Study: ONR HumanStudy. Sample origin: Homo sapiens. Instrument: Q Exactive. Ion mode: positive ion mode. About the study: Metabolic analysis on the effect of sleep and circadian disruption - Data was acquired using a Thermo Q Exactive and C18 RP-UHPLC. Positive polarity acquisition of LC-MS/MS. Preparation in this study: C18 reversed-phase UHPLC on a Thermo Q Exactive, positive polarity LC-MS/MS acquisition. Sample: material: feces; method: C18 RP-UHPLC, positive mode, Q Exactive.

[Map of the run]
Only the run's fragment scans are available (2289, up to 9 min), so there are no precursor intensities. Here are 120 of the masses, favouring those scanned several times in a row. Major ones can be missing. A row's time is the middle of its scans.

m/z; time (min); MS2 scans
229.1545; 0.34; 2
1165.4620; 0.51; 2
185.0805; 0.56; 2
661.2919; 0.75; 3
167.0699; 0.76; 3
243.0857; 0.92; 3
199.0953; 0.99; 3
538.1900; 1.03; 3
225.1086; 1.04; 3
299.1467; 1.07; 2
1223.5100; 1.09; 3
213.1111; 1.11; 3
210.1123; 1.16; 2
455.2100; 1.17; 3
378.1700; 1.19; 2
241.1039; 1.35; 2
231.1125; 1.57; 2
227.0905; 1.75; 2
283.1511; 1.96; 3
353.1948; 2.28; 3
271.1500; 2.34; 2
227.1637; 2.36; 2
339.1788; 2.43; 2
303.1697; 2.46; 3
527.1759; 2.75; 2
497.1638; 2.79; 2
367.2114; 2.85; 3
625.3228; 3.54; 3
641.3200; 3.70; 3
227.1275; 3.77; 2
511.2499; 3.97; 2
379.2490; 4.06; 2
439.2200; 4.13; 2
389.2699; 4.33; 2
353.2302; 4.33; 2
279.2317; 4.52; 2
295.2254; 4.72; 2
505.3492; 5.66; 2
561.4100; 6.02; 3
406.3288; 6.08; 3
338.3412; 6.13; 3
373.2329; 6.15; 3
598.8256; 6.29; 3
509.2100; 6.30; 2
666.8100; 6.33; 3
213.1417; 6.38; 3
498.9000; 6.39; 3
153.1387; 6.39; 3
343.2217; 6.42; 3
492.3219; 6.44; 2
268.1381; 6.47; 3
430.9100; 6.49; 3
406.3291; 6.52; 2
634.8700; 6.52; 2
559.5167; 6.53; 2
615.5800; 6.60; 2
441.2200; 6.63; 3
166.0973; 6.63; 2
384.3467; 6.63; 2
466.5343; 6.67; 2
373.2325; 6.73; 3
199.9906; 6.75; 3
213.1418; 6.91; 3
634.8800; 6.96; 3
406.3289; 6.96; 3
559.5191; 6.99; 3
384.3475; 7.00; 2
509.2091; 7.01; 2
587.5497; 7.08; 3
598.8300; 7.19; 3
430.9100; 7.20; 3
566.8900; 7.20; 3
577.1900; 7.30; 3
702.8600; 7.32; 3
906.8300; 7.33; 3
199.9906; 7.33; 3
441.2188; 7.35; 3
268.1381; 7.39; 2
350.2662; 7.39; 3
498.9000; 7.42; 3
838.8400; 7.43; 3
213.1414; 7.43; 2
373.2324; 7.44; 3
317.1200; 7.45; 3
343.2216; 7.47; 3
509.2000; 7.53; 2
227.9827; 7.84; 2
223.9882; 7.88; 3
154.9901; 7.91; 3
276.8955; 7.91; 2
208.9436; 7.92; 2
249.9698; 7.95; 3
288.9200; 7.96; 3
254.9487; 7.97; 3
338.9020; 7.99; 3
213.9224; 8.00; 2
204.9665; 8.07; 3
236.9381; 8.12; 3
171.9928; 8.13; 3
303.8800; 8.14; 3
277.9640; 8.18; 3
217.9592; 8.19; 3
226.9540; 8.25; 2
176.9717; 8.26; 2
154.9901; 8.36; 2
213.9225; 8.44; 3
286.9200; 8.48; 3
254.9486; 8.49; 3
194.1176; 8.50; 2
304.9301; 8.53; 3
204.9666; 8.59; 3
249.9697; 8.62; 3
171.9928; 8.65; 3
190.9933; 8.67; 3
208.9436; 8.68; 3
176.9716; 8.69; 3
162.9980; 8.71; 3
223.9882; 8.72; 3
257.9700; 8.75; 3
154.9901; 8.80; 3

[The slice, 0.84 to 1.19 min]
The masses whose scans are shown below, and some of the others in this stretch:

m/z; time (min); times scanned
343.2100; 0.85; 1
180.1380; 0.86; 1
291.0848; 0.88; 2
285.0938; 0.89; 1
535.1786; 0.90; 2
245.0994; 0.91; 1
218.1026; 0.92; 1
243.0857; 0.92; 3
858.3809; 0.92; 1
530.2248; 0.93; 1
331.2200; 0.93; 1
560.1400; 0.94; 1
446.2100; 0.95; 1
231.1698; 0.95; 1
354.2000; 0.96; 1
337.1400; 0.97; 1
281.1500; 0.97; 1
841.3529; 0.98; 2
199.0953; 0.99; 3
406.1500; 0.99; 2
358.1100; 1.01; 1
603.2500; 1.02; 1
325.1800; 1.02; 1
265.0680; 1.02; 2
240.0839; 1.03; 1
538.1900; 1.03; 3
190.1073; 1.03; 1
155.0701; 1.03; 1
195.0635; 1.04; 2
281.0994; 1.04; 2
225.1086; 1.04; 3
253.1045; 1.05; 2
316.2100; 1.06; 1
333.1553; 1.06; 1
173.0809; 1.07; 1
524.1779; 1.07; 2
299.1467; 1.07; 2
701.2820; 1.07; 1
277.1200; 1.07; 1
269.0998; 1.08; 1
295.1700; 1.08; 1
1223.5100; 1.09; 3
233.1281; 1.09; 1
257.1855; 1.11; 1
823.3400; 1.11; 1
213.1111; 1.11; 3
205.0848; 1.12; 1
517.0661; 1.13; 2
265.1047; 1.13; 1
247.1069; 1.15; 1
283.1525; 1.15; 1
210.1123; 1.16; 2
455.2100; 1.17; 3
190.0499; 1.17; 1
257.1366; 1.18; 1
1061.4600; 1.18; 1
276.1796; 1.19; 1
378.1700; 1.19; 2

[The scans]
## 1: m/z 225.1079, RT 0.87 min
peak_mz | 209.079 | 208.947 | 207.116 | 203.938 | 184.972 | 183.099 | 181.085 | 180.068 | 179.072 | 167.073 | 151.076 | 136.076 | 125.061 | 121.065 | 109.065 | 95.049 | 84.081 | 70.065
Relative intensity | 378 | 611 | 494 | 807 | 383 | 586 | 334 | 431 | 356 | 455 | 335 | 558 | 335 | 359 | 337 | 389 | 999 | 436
Not annotated.

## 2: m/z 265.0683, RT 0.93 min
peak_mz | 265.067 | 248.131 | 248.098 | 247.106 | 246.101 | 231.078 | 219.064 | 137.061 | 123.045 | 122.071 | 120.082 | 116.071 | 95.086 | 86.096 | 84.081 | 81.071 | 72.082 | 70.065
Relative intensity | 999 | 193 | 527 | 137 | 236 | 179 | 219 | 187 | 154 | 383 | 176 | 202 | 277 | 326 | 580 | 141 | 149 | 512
Mass differences fit CH2O2 to 219.064. Low-mass fragments fit 116.071 C5H10NO2+, 95.086 C7H11+, 86.096 C5H12N+, 84.081 C5H10N+, 81.071 C6H9+, 70.065 C4H8N+. Often a marker: 86.096 (leucine or isoleucine immonium), 84.081 (lysine or pipecolate immonium), 70.065 (proline immonium); isomers are possible.

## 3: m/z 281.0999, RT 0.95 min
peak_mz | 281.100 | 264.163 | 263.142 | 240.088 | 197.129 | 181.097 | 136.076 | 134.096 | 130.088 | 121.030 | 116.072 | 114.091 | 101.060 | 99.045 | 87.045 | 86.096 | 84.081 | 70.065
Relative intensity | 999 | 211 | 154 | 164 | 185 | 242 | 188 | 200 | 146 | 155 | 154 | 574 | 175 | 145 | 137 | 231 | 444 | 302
Tentative composition C10H13N6O4+. The call may need more than this one scan.

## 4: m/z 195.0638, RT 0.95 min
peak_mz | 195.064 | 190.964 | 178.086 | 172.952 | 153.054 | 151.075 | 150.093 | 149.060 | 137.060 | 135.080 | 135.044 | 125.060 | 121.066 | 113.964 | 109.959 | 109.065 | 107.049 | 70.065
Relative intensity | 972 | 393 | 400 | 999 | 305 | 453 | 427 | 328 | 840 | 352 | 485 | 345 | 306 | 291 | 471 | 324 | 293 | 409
Mass differences fit C2H2O to 153.054, C3H2O3 to 109.065.

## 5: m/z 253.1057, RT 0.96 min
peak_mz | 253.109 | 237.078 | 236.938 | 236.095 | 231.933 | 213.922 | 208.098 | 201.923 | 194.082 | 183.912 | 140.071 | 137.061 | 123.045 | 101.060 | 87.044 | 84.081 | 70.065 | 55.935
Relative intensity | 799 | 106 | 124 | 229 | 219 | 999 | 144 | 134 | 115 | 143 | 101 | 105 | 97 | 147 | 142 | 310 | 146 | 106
Low-mass fragments fit 87.044 C4H7O2+, 84.081 C5H10N+, 70.065 C4H8N+. Often a marker: 84.081 (lysine or pipecolate immonium); isomers are possible.

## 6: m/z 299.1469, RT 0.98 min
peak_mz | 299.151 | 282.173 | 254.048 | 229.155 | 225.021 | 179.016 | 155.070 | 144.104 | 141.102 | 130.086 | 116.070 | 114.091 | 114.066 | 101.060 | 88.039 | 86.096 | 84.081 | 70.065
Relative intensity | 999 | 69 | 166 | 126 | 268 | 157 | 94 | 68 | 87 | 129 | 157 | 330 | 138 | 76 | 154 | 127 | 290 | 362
Low-mass fragments fit 116.070 C5H10NO2+, 88.039 C3H6NO2+, 86.096 C5H12N+, 84.081 C5H10N+, 70.065 C4H8N+. Often a marker: 86.096 (leucine or isoleucine immonium), 84.081 (lysine or pipecolate immonium), 70.065 (proline immonium); isomers are possible.

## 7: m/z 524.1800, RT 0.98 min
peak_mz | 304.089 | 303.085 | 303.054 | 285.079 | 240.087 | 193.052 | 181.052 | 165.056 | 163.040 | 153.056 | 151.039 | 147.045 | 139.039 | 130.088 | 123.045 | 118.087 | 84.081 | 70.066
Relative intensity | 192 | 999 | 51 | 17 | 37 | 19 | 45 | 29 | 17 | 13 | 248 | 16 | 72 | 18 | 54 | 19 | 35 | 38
C24H30NO12+; most likely C24H26O12 as [M+NH4]+. No structure assigned. Estimated probability 0.89.
Peak assignments: m/z 139.039 C7H7O3+ | m/z 151.039 C8H7O3+ | m/z 303.085 C16H15O6+

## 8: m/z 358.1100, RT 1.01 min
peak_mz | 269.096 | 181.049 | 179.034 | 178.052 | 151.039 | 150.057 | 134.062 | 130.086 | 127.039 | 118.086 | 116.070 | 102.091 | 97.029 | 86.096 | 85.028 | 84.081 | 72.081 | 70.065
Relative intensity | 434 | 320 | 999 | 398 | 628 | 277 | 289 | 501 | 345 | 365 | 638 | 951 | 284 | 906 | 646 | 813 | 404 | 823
Low-mass fragments fit 127.039 C6H7O3+, 118.086 C5H12NO2+, 116.070 C5H10NO2+, 97.029 C5H5O2+, 86.096 C5H12N+, 85.028 C4H5O2+, 84.081 C5H10N+, 72.081 C4H10N+, 70.065 C4H8N+. Often a marker: 86.096 (leucine or isoleucine immonium), 84.081 (lysine or pipecolate immonium), 70.065 (proline immonium); isomers are possible.

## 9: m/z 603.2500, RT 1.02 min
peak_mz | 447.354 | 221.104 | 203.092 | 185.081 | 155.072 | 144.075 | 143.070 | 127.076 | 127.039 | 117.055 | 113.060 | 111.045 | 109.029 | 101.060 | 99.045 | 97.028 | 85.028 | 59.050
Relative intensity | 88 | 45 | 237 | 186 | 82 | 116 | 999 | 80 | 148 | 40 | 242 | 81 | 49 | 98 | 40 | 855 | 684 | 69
C24H43O17+; most likely C24H42O17 as [M+H]+. No structure assigned. Estimated probability 0.71.
Peak assignments: m/z 59.050 C3H7O+ | m/z 85.028 C4H5O2+ | m/z 97.028 C5H5O2+ | m/z 101.060 C5H9O2+ | m/z 109.029 C6H5O2+ | m/z 111.045 C6H7O2+ | m/z 113.060 C6H9O2+ | m/z 117.055 C5H9O3+ | m/z 127.039 C6H7O3+ | m/z 127.076 C7H11O2+ | m/z 143.070 C7H11O3+ | m/z 185.081 C9H13O4+ | m/z 203.092 C9H15O5+

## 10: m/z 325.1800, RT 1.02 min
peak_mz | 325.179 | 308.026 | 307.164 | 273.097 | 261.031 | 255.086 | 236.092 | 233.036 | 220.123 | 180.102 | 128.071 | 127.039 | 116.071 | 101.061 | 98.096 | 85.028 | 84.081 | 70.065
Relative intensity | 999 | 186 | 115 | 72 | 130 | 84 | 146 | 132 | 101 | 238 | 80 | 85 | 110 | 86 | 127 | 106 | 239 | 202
Low-mass fragments fit 116.071 C5H10NO2+, 98.096 C6H12N+, 85.028 C4H5O2+, 84.081 C5H10N+, 70.065 C4H8N+. Often a marker: 84.081 (lysine or pipecolate immonium), 70.065 (proline immonium); isomers are possible.

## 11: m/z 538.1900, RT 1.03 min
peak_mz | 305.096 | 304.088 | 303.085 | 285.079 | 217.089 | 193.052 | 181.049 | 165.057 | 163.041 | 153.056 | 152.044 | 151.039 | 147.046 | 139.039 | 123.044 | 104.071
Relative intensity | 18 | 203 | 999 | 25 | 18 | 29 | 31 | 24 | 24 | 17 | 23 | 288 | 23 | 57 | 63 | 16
Tentative formulas, best first: C25H32NO12+, score 0.27.

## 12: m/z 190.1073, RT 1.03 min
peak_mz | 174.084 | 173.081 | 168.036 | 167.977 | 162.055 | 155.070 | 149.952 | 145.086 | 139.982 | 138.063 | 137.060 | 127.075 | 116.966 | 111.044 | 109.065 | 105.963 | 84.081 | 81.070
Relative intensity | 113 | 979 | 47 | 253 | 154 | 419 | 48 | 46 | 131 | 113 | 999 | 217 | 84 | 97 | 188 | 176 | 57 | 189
C8H16NO4+; most likely C8H12O4 as [M+NH4]+. No structure assigned. Estimated probability 0.94.
Peak assignments: m/z 81.070 C6H9+ | m/z 109.065 C7H9O+ | m/z 111.044 C6H7O2+ | m/z 127.075 C7H11O2+ | m/z 137.060 C8H9O2+ | m/z 145.086 C7H13O3+ | m/z 155.070 C8H11O3+ | m/z 173.081 C8H13O4+

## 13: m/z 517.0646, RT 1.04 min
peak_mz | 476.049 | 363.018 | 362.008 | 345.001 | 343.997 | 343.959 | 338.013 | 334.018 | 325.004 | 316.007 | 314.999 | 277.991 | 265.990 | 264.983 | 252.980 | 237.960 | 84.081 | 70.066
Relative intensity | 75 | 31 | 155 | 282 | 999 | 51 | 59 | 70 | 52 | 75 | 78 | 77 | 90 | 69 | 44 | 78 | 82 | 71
Low-mass fragments fit 84.081 C5H10N+, 70.066 C4H8N+.

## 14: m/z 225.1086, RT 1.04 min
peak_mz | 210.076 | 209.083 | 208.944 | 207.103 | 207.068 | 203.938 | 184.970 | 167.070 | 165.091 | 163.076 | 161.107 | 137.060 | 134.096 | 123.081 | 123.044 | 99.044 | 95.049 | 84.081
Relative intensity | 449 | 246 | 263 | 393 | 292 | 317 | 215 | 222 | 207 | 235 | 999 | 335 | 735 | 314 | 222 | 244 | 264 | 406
Unassigned.

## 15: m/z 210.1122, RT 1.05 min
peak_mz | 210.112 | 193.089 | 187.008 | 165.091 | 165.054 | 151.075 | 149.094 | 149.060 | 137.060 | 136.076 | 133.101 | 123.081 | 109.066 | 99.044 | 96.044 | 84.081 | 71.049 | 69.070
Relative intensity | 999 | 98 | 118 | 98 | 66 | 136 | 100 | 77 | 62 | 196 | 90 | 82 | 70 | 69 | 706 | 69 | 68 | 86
C11H16NO3+; most likely C11H15NO3 as [M+H]+. No structure assigned. Estimated probability 0.84.
Peak assignments: m/z 69.070 C5H9+ | m/z 71.049 C4H7O+ | m/z 84.081 C5H10N+ | m/z 96.044 C5H6NO+ | m/z 99.044 C5H7O2+ | m/z 133.101 C10H13+ | m/z 136.076 C8H10NO+ | m/z 137.060 C8H9O2+ | m/z 149.060 C9H9O2+ | m/z 151.075 C9H11O2+ | m/z 165.054 C9H9O3+ | m/z 165.091 C10H13O2+ | m/z 210.112 C11H16NO3+ (precursor)

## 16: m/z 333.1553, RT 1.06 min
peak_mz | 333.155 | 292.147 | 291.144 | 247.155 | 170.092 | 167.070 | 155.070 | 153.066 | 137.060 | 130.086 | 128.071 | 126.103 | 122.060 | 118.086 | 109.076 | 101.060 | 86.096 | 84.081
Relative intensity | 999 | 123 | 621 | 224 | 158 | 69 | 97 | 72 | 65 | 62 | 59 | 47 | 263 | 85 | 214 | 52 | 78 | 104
Tentative composition C16H21N4O4+. Estimated probability 0.86.
Peak assignments: m/z 84.081 C5H10N+ | m/z 86.096 C5H12N+ | m/z 101.060 C5H9O2+ | m/z 109.076 C6H9N2+ | m/z 118.086 C5H12NO2+ | m/z 122.060 C7H8NO+ | m/z 126.103 C6H12N3+ | m/z 128.071 C6H10NO2+ | m/z 130.086 C6H12NO2+ | m/z 137.060 C8H9O2+ | m/z 153.066 C7H9N2O2+ | m/z 155.070 C8H11O3+ | m/z 167.070 C9H11O3+ | m/z 170.092 C7H12N3O2+ | m/z 247.155 C13H19N4O+ | m/z 291.144 C14H19N4O3+ | m/z 333.155 C16H21N4O4+ (precursor)

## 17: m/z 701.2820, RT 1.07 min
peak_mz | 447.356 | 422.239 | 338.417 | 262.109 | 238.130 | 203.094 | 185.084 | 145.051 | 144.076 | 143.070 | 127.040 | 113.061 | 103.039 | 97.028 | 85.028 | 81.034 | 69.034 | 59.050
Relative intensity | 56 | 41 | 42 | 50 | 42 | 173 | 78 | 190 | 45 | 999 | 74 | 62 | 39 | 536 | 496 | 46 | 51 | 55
Low-mass fragments fit 113.061 C6H9O2+, 85.028 C4H5O2+, 69.034 C4H5O+, 59.050 C3H7O+.

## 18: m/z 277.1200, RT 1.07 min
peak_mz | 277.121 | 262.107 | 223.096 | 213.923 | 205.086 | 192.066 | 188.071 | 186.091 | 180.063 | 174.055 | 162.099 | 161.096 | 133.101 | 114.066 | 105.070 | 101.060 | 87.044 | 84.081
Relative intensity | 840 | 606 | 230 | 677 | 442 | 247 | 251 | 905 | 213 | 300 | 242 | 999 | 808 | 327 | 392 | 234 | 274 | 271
Low-mass fragments fit 133.101 C10H13+, 105.070 C8H9+, 87.044 C4H7O2+, 84.081 C5H10N+. Often a marker: 84.081 (lysine or pipecolate immonium); isomers are possible.

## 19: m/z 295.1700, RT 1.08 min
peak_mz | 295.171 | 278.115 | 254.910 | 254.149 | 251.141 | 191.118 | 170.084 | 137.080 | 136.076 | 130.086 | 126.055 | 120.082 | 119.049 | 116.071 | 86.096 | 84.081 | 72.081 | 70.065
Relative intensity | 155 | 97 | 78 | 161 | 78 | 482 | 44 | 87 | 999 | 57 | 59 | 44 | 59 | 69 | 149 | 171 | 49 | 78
Low-mass fragments fit 116.071 C5H10NO2+, 86.096 C5H12N+, 84.081 C5H10N+, 70.065 C4H8N+. Often a marker: 84.081 (lysine or pipecolate immonium); isomers are possible.

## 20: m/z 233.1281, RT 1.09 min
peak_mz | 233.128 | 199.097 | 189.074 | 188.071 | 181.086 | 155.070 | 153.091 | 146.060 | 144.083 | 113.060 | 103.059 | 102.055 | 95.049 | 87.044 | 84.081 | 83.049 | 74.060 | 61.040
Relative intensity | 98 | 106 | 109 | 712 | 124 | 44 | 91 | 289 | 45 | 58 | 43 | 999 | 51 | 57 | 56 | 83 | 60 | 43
Tentatively 2-(dimethylamino)-3-(1H-indol-3-yl)propanoic acid, CN(C)C(Cc1c[nH]c2ccccc12)C(=O)O (C13H16N2O2, [M+H]+). Estimated probability 0.68. Likely class: Indoles and derivatives.
Structure candidates for C13H16N2O2 [M+H]+, most likely first: 0.68 2-(dimethylamino)-3-(1H-indol-3-yl)propanoic acid, CN(C)C(Cc1c[nH]c2ccccc12)C(=O)O | 0.32 none of these
Peak assignments: m/z 74.060 C3H8NO+ | m/z 83.049 C5H7O+ | m/z 84.081 C5H10N+ | m/z 87.044 C4H7O2+ | m/z 95.049 C6H7O+ | m/z 102.055 C4H8NO2+ | m/z 113.060 C6H9O2+ | m/z 146.060 C9H8NO+ | m/z 153.091 C9H13O2+ | m/z 188.071 C11H10NO2+ | m/z 233.128 C13H17N2O2+ (precursor)

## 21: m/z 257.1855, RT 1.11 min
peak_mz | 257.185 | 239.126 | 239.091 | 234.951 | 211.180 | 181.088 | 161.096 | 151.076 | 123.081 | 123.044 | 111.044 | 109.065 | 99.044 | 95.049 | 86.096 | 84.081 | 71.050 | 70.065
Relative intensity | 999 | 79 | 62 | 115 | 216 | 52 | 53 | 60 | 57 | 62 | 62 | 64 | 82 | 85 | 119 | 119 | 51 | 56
Tentative composition C13H25N2O3+. Estimated probability 0.59.
Peak assignments: m/z 70.065 C4H8N+ | m/z 71.050 C4H7O+ | m/z 84.081 C5H10N+ | m/z 86.096 C5H12N+ | m/z 95.049 C6H7O+ | m/z 99.044 C5H7O2+ | m/z 109.065 C7H9O+ | m/z 111.044 C6H7O2+ | m/z 123.044 C7H7O2+ | m/z 161.096 C11H13O+ | m/z 211.180 C12H23N2O+ | m/z 257.185 C13H25N2O3+ (precursor)

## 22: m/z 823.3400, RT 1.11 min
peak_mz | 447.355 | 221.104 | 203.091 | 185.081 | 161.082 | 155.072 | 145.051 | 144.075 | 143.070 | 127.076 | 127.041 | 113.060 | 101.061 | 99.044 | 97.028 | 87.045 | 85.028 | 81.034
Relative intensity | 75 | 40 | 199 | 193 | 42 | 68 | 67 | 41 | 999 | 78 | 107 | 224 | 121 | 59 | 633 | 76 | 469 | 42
Low-mass fragments fit 127.076 C7H11O2+, 101.061 C5H9O2+, 99.044 C5H7O2+, 87.045 C4H7O2+, 85.028 C4H5O2+.

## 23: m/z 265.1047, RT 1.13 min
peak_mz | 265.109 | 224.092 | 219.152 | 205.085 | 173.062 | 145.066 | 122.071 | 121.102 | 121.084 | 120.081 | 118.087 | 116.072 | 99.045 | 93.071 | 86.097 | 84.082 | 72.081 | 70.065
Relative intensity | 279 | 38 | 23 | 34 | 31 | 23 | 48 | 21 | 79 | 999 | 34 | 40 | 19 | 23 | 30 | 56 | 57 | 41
Tentative composition C9H17N2O7+. The call may need more than this one scan. Estimated probability 0.52.
Peak assignments: m/z 70.065 C4H8N+ | m/z 72.081 C4H10N+ | m/z 84.082 C5H10N+ | m/z 120.081 C8H10N+

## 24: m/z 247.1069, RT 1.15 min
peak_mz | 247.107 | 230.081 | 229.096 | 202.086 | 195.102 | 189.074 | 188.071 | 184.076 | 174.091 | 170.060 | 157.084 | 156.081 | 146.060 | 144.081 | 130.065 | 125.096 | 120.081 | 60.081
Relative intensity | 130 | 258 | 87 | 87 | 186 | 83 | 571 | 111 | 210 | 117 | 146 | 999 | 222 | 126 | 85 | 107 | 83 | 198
C13H15N2O3+; most likely C13H14N2O3 as [M+H]+. No structure assigned. Estimated probability 0.92.
Structure candidates for C13H14N2O3 [M+H]+, most likely first: 0.43 O=C(O)C1Cc2c([nH]c3ccccc23)C(CO)N1 | 0.04 2-amino-5-(1H-indol-3-yl)-4-oxopentanoic acid, NC(CC(=O)Cc1c[nH]c2ccccc12)C(=O)O | 0.53 none of these
Peak assignments: m/z 60.081 C3H10N+ | m/z 120.081 C8H10N+ | m/z 130.065 C9H8N+ | m/z 144.081 C10H10N+ | m/z 146.060 C9H8NO+ | m/z 156.081 C11H10N+ | m/z 170.060 C11H8NO+ | m/z 174.091 C11H12NO+ | m/z 184.076 C12H10NO+ | m/z 188.071 C11H10NO2+ | m/z 202.086 C12H12NO2+ | m/z 229.096 C13H13N2O2+ | m/z 230.081 C13H12NO3+ | m/z 247.107 C13H15N2O3+ (precursor)

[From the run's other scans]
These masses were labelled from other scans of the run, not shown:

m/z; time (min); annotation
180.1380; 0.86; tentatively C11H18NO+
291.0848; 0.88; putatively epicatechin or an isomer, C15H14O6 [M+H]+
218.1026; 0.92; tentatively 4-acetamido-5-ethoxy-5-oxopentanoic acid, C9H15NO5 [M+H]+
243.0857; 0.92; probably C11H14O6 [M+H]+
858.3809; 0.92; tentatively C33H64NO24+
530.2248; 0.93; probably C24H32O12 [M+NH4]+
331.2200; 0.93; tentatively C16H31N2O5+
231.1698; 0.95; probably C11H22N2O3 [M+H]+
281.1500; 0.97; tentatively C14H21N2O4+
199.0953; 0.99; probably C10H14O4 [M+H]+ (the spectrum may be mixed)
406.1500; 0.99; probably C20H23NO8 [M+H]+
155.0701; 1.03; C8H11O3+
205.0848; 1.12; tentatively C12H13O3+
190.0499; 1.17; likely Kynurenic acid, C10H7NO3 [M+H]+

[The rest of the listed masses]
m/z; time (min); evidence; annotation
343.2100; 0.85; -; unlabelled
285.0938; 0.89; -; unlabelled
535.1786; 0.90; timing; probably [M+Na]+ of the molecule that gives 530.2248 (C24H32O12)
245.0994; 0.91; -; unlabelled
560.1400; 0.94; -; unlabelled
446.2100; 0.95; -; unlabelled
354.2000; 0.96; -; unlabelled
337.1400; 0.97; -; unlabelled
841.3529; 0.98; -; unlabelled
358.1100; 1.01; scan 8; unlabelled
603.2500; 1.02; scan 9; probably C24H42O17 [M+H]+
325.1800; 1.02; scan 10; unlabelled
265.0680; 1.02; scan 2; unlabelled
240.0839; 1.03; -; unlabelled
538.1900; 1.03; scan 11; unlabelled
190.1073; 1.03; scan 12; probably C8H12O4 [M+NH4]+
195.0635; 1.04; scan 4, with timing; probably [M+Na]+ of the molecule that gives 190.1073 (C8H12O4)
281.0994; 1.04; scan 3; tentatively C10H13N6O4+
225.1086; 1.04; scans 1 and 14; unlabelled
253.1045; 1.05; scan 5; unlabelled
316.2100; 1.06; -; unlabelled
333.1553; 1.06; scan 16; tentatively C16H21N4O4+
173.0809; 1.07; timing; probably [M+H]+ of the molecule that gives 190.1073 (C8H12O4)
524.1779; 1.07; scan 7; probably C24H26O12 [M+NH4]+
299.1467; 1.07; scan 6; unlabelled
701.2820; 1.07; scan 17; unlabelled
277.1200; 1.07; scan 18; unlabelled
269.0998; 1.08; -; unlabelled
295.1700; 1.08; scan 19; unlabelled
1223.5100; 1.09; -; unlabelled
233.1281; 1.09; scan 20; tentatively 2-(dimethylamino)-3-(1H-indol-3-yl)propanoic acid, C13H16N2O2 [M+H]+
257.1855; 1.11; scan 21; tentatively C13H25N2O3+
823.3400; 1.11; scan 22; unlabelled
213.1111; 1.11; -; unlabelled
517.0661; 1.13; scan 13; unlabelled
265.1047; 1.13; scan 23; tentatively C9H17N2O7+
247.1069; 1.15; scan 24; probably C13H14N2O3 [M+H]+
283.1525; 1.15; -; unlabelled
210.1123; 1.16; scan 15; probably C11H15NO3 [M+H]+
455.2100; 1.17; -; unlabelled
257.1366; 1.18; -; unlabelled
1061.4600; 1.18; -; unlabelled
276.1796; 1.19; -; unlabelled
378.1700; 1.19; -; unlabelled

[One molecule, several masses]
- At 0.93 min, 2 masses probably come from one molecule, C24H32O12: 530.2248 [M+NH4]+ and 535.1786 [M+Na]+.
- At 1.03 min, 3 masses probably come from one molecule, C8H12O4: 190.1073 [M+NH4]+, 173.0809 [M+H]+ and 195.0635 [M+Na]+.